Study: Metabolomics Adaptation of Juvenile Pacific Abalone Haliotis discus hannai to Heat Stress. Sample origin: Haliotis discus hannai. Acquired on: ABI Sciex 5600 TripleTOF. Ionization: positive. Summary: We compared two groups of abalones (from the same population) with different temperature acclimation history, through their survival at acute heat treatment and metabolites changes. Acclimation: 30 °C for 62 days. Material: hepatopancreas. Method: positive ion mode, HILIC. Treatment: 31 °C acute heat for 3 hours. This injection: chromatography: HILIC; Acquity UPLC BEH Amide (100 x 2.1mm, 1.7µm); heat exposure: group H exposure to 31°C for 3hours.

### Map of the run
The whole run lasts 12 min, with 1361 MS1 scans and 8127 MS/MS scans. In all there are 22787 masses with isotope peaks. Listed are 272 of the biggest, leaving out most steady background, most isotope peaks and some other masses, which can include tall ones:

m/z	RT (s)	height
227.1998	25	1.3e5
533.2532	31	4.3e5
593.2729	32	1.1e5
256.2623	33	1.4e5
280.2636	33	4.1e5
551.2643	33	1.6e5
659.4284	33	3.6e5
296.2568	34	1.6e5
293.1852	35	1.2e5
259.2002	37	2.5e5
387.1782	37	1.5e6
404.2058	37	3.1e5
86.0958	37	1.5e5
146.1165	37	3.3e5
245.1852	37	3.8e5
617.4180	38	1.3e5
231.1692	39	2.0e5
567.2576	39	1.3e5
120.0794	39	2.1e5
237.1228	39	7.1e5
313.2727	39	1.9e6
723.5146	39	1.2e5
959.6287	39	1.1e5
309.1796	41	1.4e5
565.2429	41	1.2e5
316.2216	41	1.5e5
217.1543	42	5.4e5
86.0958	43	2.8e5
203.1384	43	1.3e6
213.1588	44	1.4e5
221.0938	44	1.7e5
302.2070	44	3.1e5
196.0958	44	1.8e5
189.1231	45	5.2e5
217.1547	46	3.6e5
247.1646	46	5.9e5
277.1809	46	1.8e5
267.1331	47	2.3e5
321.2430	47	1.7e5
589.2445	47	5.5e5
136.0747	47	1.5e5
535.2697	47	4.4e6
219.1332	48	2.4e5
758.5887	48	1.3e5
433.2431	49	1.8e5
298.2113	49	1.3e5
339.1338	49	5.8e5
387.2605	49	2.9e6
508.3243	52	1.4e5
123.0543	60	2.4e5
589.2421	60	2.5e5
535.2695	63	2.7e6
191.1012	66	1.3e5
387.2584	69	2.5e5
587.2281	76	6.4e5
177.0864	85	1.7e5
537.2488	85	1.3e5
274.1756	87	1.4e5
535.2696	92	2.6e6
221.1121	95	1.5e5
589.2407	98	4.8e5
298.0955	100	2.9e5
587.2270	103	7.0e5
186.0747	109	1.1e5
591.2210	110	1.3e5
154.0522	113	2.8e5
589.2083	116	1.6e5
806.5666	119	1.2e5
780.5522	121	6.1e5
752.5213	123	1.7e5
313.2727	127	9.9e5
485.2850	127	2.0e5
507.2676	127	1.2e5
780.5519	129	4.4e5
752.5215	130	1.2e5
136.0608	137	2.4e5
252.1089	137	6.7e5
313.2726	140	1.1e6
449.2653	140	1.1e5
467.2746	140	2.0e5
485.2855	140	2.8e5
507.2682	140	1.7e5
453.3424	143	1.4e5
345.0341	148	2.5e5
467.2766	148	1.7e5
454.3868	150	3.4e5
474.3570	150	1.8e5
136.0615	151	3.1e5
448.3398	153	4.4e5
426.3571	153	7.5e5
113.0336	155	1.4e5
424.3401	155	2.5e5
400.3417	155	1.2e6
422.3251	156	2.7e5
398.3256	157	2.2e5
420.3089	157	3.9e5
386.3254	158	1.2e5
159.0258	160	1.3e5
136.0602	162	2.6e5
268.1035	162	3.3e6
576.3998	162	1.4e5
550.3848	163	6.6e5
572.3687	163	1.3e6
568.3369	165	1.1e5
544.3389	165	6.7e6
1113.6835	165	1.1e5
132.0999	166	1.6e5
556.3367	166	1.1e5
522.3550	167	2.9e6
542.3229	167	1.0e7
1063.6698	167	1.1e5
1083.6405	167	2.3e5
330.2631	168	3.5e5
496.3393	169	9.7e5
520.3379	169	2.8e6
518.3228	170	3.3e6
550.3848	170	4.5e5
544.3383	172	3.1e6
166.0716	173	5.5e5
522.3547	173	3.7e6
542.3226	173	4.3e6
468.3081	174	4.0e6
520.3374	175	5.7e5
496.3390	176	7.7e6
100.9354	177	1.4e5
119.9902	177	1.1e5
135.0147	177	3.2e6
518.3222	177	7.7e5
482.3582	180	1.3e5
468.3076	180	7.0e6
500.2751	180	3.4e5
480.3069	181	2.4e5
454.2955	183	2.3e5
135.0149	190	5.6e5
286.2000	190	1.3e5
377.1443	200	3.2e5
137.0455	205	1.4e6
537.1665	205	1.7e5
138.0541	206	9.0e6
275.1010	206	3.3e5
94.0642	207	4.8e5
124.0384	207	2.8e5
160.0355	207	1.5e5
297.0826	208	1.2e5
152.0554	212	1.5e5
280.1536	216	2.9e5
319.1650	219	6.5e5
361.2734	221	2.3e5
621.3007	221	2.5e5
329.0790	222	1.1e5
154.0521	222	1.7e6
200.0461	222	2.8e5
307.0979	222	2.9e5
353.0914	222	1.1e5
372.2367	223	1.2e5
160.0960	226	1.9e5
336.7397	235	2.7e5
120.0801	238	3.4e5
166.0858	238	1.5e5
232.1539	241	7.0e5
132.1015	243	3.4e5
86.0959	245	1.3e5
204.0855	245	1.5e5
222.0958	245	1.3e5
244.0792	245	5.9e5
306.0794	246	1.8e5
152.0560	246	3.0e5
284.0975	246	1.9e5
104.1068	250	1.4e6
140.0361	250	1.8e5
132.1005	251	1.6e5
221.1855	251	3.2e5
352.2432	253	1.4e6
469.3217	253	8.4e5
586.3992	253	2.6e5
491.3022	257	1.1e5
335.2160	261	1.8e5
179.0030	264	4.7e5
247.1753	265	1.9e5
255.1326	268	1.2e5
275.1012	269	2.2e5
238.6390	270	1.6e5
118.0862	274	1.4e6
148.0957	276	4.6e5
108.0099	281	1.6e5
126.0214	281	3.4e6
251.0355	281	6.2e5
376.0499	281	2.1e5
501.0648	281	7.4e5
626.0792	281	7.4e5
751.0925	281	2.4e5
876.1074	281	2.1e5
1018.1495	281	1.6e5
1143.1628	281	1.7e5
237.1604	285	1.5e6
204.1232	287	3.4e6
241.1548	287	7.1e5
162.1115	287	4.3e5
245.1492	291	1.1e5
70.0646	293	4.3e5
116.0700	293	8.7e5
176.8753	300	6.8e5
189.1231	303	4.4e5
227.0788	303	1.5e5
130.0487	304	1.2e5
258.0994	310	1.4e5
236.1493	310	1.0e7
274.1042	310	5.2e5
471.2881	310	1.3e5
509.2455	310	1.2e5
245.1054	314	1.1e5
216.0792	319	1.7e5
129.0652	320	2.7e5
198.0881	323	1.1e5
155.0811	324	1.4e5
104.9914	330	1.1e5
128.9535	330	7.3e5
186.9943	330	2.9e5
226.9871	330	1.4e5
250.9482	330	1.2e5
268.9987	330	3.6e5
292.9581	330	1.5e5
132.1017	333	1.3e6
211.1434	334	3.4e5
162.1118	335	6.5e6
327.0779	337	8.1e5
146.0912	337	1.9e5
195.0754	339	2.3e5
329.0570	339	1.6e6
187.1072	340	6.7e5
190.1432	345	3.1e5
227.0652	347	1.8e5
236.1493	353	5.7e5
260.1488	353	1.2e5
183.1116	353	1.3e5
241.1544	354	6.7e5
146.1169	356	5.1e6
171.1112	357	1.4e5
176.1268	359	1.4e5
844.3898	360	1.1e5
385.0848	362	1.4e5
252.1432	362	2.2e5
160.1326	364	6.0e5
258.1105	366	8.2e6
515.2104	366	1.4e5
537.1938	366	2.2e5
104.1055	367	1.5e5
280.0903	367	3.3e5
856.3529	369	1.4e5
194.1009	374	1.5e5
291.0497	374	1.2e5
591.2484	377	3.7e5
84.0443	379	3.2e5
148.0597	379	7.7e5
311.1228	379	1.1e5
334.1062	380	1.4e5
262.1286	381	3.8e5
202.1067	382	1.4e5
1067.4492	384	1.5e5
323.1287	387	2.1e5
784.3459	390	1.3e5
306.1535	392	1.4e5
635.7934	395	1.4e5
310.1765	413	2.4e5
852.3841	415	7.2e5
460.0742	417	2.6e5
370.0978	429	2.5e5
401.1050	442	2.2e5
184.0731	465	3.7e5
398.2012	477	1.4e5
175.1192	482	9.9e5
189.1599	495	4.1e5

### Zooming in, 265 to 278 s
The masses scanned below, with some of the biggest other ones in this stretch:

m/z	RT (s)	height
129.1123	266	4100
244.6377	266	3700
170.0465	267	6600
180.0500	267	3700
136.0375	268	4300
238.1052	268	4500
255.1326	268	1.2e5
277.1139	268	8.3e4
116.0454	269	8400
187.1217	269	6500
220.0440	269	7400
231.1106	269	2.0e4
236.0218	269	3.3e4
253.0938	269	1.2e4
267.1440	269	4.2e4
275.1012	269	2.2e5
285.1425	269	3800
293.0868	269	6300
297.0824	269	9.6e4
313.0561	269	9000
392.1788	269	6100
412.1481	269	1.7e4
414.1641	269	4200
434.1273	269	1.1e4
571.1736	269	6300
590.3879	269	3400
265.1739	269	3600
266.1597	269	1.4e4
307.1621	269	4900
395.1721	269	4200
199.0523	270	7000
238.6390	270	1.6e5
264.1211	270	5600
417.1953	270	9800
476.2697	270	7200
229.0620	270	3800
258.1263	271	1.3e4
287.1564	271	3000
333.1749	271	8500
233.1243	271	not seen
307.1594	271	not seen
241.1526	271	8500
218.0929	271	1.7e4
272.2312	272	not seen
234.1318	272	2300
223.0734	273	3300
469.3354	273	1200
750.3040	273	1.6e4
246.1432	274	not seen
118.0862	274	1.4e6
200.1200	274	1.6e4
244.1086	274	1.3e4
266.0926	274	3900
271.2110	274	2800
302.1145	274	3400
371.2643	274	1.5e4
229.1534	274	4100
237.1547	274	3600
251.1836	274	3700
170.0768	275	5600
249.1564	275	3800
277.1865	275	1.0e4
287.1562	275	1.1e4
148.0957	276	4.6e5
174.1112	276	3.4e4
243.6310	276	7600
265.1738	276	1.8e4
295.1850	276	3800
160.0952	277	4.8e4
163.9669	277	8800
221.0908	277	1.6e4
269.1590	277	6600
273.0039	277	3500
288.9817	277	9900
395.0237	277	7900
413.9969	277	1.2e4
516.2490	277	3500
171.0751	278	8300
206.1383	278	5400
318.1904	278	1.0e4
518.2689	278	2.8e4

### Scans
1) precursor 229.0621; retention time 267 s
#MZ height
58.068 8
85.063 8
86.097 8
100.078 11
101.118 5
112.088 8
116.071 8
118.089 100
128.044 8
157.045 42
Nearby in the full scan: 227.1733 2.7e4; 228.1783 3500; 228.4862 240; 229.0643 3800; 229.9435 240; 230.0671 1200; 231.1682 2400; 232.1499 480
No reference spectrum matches. No confident formula.

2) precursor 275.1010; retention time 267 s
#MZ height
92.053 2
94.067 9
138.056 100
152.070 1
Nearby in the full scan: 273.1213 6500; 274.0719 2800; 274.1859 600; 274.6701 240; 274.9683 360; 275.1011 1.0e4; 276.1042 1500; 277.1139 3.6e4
The ion is C14H15N2O4+.
Fragment ions: m/z 138.056 C7H8NO2+ | m/z 94.067 C6H8N+

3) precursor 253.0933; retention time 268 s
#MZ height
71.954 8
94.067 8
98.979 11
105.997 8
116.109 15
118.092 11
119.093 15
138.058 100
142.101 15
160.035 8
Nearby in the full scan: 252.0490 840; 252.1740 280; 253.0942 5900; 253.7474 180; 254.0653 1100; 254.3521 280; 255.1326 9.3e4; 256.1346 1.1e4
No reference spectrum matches. No confident formula. By mass alone: 94.067 C6H8N+.

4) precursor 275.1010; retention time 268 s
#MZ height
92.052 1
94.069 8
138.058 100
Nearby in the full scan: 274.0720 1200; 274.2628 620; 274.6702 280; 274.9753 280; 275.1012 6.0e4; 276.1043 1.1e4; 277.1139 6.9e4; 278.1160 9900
The ion is C14H15N2O4+. Another ion of the same compound would help confirm this. Much of the strong signal is not assigned to this ion.

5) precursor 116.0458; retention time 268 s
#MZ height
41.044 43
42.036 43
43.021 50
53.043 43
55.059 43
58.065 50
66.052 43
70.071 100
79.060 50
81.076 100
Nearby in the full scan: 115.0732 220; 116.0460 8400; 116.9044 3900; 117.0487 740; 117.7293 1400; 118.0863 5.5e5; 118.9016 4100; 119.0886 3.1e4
The ion is C6H7NNa+. Another ion of the same compound would help confirm this. Much of the strong signal is not assigned to this ion.

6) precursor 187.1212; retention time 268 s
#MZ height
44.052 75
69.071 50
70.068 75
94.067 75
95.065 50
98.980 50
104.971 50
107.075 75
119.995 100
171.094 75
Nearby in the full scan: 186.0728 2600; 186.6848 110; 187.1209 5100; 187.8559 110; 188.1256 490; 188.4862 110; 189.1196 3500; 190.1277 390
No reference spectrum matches. No confident formula. By mass alone: 94.067 C6H8N+, 69.071 C5H9+.

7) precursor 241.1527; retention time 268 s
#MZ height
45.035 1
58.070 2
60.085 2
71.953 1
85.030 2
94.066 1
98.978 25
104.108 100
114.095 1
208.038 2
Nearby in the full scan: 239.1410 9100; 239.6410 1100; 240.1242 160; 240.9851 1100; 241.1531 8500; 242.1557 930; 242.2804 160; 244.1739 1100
Ion formula probably C12H21N2O3+.
Fragment ions: m/z 104.108 C5H14NO+

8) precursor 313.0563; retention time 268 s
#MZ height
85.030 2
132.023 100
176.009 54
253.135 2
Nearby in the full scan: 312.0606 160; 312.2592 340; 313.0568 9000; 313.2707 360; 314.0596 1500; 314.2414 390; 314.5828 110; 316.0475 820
Comes out with scan 2, and together they fit one molecule, C14H14N2O4, as [M+H]+ there and [M+K]+ here. The ion is then C14H14KN2O4+.
Fragment ions: m/z 132.023 C6H7KN+

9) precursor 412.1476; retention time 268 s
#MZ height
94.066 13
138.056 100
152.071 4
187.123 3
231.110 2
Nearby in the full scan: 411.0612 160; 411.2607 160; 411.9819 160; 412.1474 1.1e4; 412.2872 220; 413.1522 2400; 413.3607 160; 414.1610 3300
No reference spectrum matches. Tentative formulas, best first: C21H22N3O6+, score 0.34. By mass alone: 94.066 C6H8N+.

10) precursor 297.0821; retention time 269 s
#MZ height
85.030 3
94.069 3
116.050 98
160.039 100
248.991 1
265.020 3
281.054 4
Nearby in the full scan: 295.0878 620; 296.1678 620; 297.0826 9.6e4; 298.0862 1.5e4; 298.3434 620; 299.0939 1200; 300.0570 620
Appears at about the same time as scan 2, and together they fit one molecule, C14H14N2O4, as [M+H]+ there and [M+Na]+ here. The ion is then C14H14N2NaO4+.
Fragment ions: m/z 281.054 C13H10N2NaO4+ | m/z 160.039 C7H7NNaO2+ | m/z 116.050 C8H6N+

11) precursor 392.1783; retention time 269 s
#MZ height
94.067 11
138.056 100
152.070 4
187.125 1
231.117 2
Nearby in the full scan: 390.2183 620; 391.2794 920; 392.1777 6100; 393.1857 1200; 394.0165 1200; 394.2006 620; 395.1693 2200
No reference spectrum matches. Tentative formulas, best first: C19H26N3O6+, score 0.11. By mass alone: 94.067 C6H8N+.

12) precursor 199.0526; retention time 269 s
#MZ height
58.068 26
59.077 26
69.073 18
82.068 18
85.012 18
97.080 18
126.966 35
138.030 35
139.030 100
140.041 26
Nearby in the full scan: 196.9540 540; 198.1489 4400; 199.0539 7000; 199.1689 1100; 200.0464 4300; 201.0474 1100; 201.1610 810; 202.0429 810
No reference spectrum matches. No confident formula.

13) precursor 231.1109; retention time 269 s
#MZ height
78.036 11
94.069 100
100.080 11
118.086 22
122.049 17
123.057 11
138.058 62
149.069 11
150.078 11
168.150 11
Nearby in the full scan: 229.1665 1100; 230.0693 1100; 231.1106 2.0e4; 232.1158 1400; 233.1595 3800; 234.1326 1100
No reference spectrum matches. No confident formula.

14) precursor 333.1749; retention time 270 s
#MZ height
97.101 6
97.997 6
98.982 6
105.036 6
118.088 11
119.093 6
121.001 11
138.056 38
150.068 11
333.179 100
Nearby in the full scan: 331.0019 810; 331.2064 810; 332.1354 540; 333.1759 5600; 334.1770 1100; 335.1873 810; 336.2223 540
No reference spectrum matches. No confident formula. By mass alone: 118.088 C5H12NO2+, 97.101 C7H13+.

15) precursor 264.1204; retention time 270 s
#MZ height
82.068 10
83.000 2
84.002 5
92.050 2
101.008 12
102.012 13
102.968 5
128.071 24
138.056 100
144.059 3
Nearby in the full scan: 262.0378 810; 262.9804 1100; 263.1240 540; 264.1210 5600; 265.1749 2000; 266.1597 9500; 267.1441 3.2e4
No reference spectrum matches. Tentative formulas, best first: C14H18NO4+, score 0.45.

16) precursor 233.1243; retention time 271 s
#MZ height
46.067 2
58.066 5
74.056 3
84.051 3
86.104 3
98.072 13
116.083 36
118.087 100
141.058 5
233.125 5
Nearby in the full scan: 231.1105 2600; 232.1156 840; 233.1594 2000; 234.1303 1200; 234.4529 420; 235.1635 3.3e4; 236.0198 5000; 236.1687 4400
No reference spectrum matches. No confident formula. By mass alone: 118.087 C5H12NO2+, 58.066 C3H8N+.

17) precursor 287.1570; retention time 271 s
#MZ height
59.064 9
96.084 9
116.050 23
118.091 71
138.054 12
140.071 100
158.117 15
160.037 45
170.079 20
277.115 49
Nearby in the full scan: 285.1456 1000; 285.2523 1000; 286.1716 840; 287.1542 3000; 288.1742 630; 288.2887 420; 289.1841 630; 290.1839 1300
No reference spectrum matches. No confident formula. Mass differences fit C5H7NO3 to 158.117.

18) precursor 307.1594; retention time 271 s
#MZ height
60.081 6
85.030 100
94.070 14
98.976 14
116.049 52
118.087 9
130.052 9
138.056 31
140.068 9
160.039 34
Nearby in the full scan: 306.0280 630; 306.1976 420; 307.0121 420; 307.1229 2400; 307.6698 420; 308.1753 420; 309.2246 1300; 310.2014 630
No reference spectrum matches. No confident formula. By mass alone: 118.087 C5H12NO2+, 85.030 C4H5O2+, 60.081 C3H10N+. Often a marker: 85.030 (the acylcarnitine marker); isomers are possible.

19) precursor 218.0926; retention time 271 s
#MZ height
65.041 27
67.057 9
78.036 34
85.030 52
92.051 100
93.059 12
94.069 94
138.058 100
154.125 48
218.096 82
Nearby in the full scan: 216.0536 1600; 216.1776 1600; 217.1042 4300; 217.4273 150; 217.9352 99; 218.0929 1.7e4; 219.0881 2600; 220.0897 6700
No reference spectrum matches. No confident formula. By mass alone: 85.030 C4H5O2+.

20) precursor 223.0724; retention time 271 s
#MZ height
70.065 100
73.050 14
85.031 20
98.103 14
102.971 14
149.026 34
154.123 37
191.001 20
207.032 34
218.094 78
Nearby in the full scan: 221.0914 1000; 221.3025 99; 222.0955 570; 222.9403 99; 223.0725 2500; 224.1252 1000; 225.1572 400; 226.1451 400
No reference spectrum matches. No confident formula. By mass alone: 70.065 C4H8N+. Often a marker: 70.065 (proline immonium); isomers are possible.

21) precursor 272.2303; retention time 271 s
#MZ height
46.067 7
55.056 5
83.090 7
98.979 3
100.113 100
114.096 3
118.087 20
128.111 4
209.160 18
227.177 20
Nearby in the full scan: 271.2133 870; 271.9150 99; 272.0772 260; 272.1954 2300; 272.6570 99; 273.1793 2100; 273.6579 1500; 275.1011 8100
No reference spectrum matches. No confident formula. Mass differences fit C2H7N to 227.177. By mass alone: 55.056 C4H7+, 46.067 C2H8N+.

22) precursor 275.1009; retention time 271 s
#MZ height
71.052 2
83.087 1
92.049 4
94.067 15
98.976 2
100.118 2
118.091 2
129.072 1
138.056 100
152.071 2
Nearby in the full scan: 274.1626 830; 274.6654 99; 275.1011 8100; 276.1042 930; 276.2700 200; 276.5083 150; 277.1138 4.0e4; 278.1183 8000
The ion is C14H15N2O4+.
Fragment ions: m/z 138.056 C7H8NO2+ | m/z 94.067 C6H8N+

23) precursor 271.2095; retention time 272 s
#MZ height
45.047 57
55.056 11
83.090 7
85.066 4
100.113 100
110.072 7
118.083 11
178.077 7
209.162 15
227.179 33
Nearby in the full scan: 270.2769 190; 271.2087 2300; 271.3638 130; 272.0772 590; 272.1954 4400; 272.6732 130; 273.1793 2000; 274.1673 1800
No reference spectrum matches. No confident formula. By mass alone: 100.113 C6H14N+, 55.056 C4H7+.

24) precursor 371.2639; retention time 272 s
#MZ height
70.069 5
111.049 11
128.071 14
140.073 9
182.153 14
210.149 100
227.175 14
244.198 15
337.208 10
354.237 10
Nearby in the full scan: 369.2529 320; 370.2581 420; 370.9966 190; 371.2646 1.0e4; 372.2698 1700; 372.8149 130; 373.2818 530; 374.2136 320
Tentatively N'-[6-[(6-amino-6-oxohexanoyl)amino]hexyl]hexanediamide, NC(=O)CCCCC(=O)NCCCCCCNC(=O)CCCCC(N)=O or a related isomer (C18H34N4O4, [M+H]+).
Fragment ions: m/z 140.073 C7H10NO2+ | m/z 128.071 C6H10NO2+
Structure candidates for C18H34N4O4 [M+H]+, most likely first: N'-[6-[(6-amino-6-oxohexanoyl)amino]hexyl]hexanediamide, NC(=O)CCCCC(=O)NCCCCCCNC(=O)CCCCC(N)=O (43%) | other (57%)

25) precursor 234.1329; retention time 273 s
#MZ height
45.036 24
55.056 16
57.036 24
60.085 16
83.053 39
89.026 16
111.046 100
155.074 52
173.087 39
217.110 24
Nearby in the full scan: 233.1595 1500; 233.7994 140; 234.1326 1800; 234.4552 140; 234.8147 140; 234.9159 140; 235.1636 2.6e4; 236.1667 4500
Ion formula probably C10H20NO5+. Much of the strong signal is not assigned to this ion.

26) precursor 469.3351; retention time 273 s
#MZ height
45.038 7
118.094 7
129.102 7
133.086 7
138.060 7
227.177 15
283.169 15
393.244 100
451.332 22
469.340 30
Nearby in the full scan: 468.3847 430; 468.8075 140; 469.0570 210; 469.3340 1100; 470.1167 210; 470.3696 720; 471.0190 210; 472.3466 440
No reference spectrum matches. No confident formula. Mass differences fit H2O to 451.332.

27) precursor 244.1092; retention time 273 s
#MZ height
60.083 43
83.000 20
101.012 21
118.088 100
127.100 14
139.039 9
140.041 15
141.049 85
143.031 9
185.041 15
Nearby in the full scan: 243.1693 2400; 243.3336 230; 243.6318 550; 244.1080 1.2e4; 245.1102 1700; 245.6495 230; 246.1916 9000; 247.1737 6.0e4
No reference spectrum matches. No confident formula. By mass alone: 118.088 C5H12NO2+.

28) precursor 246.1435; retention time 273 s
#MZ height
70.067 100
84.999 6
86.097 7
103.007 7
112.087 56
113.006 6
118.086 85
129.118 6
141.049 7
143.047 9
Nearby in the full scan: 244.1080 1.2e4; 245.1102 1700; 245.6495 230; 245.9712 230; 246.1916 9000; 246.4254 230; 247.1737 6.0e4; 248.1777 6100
Ion formula probably C10H20N3O4+.
Fragment ions: m/z 143.047 C5H7N2O3+ | m/z 118.086 C5H12NO2+ | m/z 112.087 C5H10N3+ | m/z 86.097 C5H12N+ | m/z 70.067 C4H8N+

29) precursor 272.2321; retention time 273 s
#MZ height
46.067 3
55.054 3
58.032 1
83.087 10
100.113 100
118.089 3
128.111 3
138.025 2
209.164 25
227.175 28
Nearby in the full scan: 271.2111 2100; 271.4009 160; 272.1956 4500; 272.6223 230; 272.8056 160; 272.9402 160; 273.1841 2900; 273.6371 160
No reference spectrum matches. Tentative formulas, best first: C14H30N3O2+, score 0.08. By mass alone: 100.113 C6H14N+.

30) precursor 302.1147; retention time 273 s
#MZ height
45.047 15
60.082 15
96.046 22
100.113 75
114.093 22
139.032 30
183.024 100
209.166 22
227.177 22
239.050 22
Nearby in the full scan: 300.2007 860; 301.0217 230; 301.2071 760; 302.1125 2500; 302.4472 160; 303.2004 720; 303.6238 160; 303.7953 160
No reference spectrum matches. Tentative formulas, best first: C12H20N3O4S+, score 0.14. By mass alone: 114.093 C6H12NO+, 100.113 C6H14N+, 60.082 C3H10N+.

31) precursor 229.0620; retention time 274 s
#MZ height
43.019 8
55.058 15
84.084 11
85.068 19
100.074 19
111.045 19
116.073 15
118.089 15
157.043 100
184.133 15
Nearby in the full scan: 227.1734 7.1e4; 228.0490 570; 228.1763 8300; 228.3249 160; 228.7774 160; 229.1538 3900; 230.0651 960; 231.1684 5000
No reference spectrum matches. No confident formula. By mass alone: 116.073 C5H10NO2+, 43.019 C2H3O+.

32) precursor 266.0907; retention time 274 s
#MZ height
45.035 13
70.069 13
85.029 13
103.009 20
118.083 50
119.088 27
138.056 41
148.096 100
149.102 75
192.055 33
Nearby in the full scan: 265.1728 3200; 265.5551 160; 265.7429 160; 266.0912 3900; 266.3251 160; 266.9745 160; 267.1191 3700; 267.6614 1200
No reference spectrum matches. No confident formula. By mass alone: 45.035 C2H5O+.

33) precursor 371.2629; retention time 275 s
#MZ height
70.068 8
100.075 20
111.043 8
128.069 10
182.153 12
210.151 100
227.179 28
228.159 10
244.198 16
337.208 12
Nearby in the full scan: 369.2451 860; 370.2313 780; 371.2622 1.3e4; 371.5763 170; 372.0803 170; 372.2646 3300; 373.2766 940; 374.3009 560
Tentatively N'-[6-[(6-amino-6-oxohexanoyl)amino]hexyl]hexanediamide, NC(=O)CCCCC(=O)NCCCCCCNC(=O)CCCCC(N)=O or a related isomer (C18H34N4O4, [M+H]+).
Fragment ions: m/z 210.151 C12H20NO2+ | m/z 100.075 C5H10NO+
Structure candidates for C18H34N4O4 [M+H]+, most likely first: N'-[6-[(6-amino-6-oxohexanoyl)amino]hexyl]hexanediamide, NC(=O)CCCCC(=O)NCCCCCCNC(=O)CCCCC(N)=O (42%) | other (58%)

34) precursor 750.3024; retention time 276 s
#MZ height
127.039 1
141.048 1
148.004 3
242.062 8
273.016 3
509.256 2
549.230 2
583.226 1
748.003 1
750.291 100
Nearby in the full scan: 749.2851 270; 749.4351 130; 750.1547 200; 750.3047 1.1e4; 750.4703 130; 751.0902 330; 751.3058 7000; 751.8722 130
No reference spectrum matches. Tentative formulas, best first: C33H53NO16P+, score 0.23.

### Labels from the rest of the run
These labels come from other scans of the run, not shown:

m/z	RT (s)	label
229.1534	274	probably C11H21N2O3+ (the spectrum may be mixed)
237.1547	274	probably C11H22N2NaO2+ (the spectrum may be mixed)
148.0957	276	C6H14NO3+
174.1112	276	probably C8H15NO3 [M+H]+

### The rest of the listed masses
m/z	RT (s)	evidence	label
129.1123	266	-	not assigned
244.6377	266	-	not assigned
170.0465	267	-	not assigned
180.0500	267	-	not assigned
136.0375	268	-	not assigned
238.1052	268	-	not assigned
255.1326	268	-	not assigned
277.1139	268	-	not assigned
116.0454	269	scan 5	probably C6H7NNa+ (the spectrum may be mixed)
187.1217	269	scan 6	not assigned
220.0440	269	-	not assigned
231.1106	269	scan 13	not assigned
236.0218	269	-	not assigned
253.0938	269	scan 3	not assigned
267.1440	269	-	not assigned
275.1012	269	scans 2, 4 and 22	C14H15N2O4+, which with 297.0824, 313.0561 and 571.1736 fits [M+H]+ of C14H14N2O4
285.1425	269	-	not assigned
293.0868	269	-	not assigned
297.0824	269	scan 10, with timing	probably [M+Na]+ of the molecule that gives 275.1012 (C14H14N2O4)
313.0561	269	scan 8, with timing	probably [M+K]+ of the molecule that gives 275.1012 (C14H14N2O4)
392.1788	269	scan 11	not assigned
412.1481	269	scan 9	not assigned
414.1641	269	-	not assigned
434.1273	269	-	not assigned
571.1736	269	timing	probably [2M+Na]+ of the molecule that gives 275.1012 (C14H14N2O4)
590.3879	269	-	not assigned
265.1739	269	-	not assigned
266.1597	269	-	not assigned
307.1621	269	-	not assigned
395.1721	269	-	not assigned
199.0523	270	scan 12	not assigned
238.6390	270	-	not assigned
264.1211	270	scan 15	not assigned
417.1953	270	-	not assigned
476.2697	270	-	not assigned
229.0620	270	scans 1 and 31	not assigned
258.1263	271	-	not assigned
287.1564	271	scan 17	not assigned
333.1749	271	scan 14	not assigned
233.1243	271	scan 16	not assigned
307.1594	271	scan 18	not assigned
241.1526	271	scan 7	tentatively C12H21N2O3+
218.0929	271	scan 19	not assigned
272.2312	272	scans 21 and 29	not assigned
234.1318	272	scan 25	tentatively C10H20NO5+ (the spectrum may be mixed)
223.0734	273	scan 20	not assigned
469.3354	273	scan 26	not assigned
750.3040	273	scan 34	not assigned
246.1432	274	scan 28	tentatively C10H20N3O4+ (not in the survey scan, so doubtful)
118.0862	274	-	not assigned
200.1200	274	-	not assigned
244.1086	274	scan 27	not assigned
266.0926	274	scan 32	not assigned
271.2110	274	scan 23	not assigned
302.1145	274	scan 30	not assigned
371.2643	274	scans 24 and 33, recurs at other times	tentatively N'-[6-[(6-amino-6-oxohexanoyl)amino]hexyl]hexanediamide or an isomer, C18H34N4O4 [M+H]+, usually a lab contaminant (perhaps background, or a peak's tail)
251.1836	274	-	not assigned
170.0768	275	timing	probably [M+Na]+ of the molecule that gives 148.0957 (C6H13NO3)
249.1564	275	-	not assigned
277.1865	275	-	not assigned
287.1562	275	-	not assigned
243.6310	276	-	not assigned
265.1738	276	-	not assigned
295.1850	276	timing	probably [2M+H]+ of the molecule that gives 148.0957 (C6H13NO3)
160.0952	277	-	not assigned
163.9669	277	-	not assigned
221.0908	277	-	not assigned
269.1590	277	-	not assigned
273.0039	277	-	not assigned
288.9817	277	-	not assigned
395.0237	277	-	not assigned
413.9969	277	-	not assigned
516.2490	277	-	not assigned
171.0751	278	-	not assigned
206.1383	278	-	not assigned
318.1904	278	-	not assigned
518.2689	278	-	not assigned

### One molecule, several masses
- At 269 s, 4 masses probably come from one molecule, C14H14N2O4: 275.1012 [M+H]+, 297.0824 [M+Na]+, 313.0561 [M+K]+ and 571.1736 [2M+Na]+.
- At 276 s, 3 masses probably come from one molecule, C6H13NO3: 148.0957 [M+H]+, 170.0768 [M+Na]+ and 295.1850 [2M+H]+.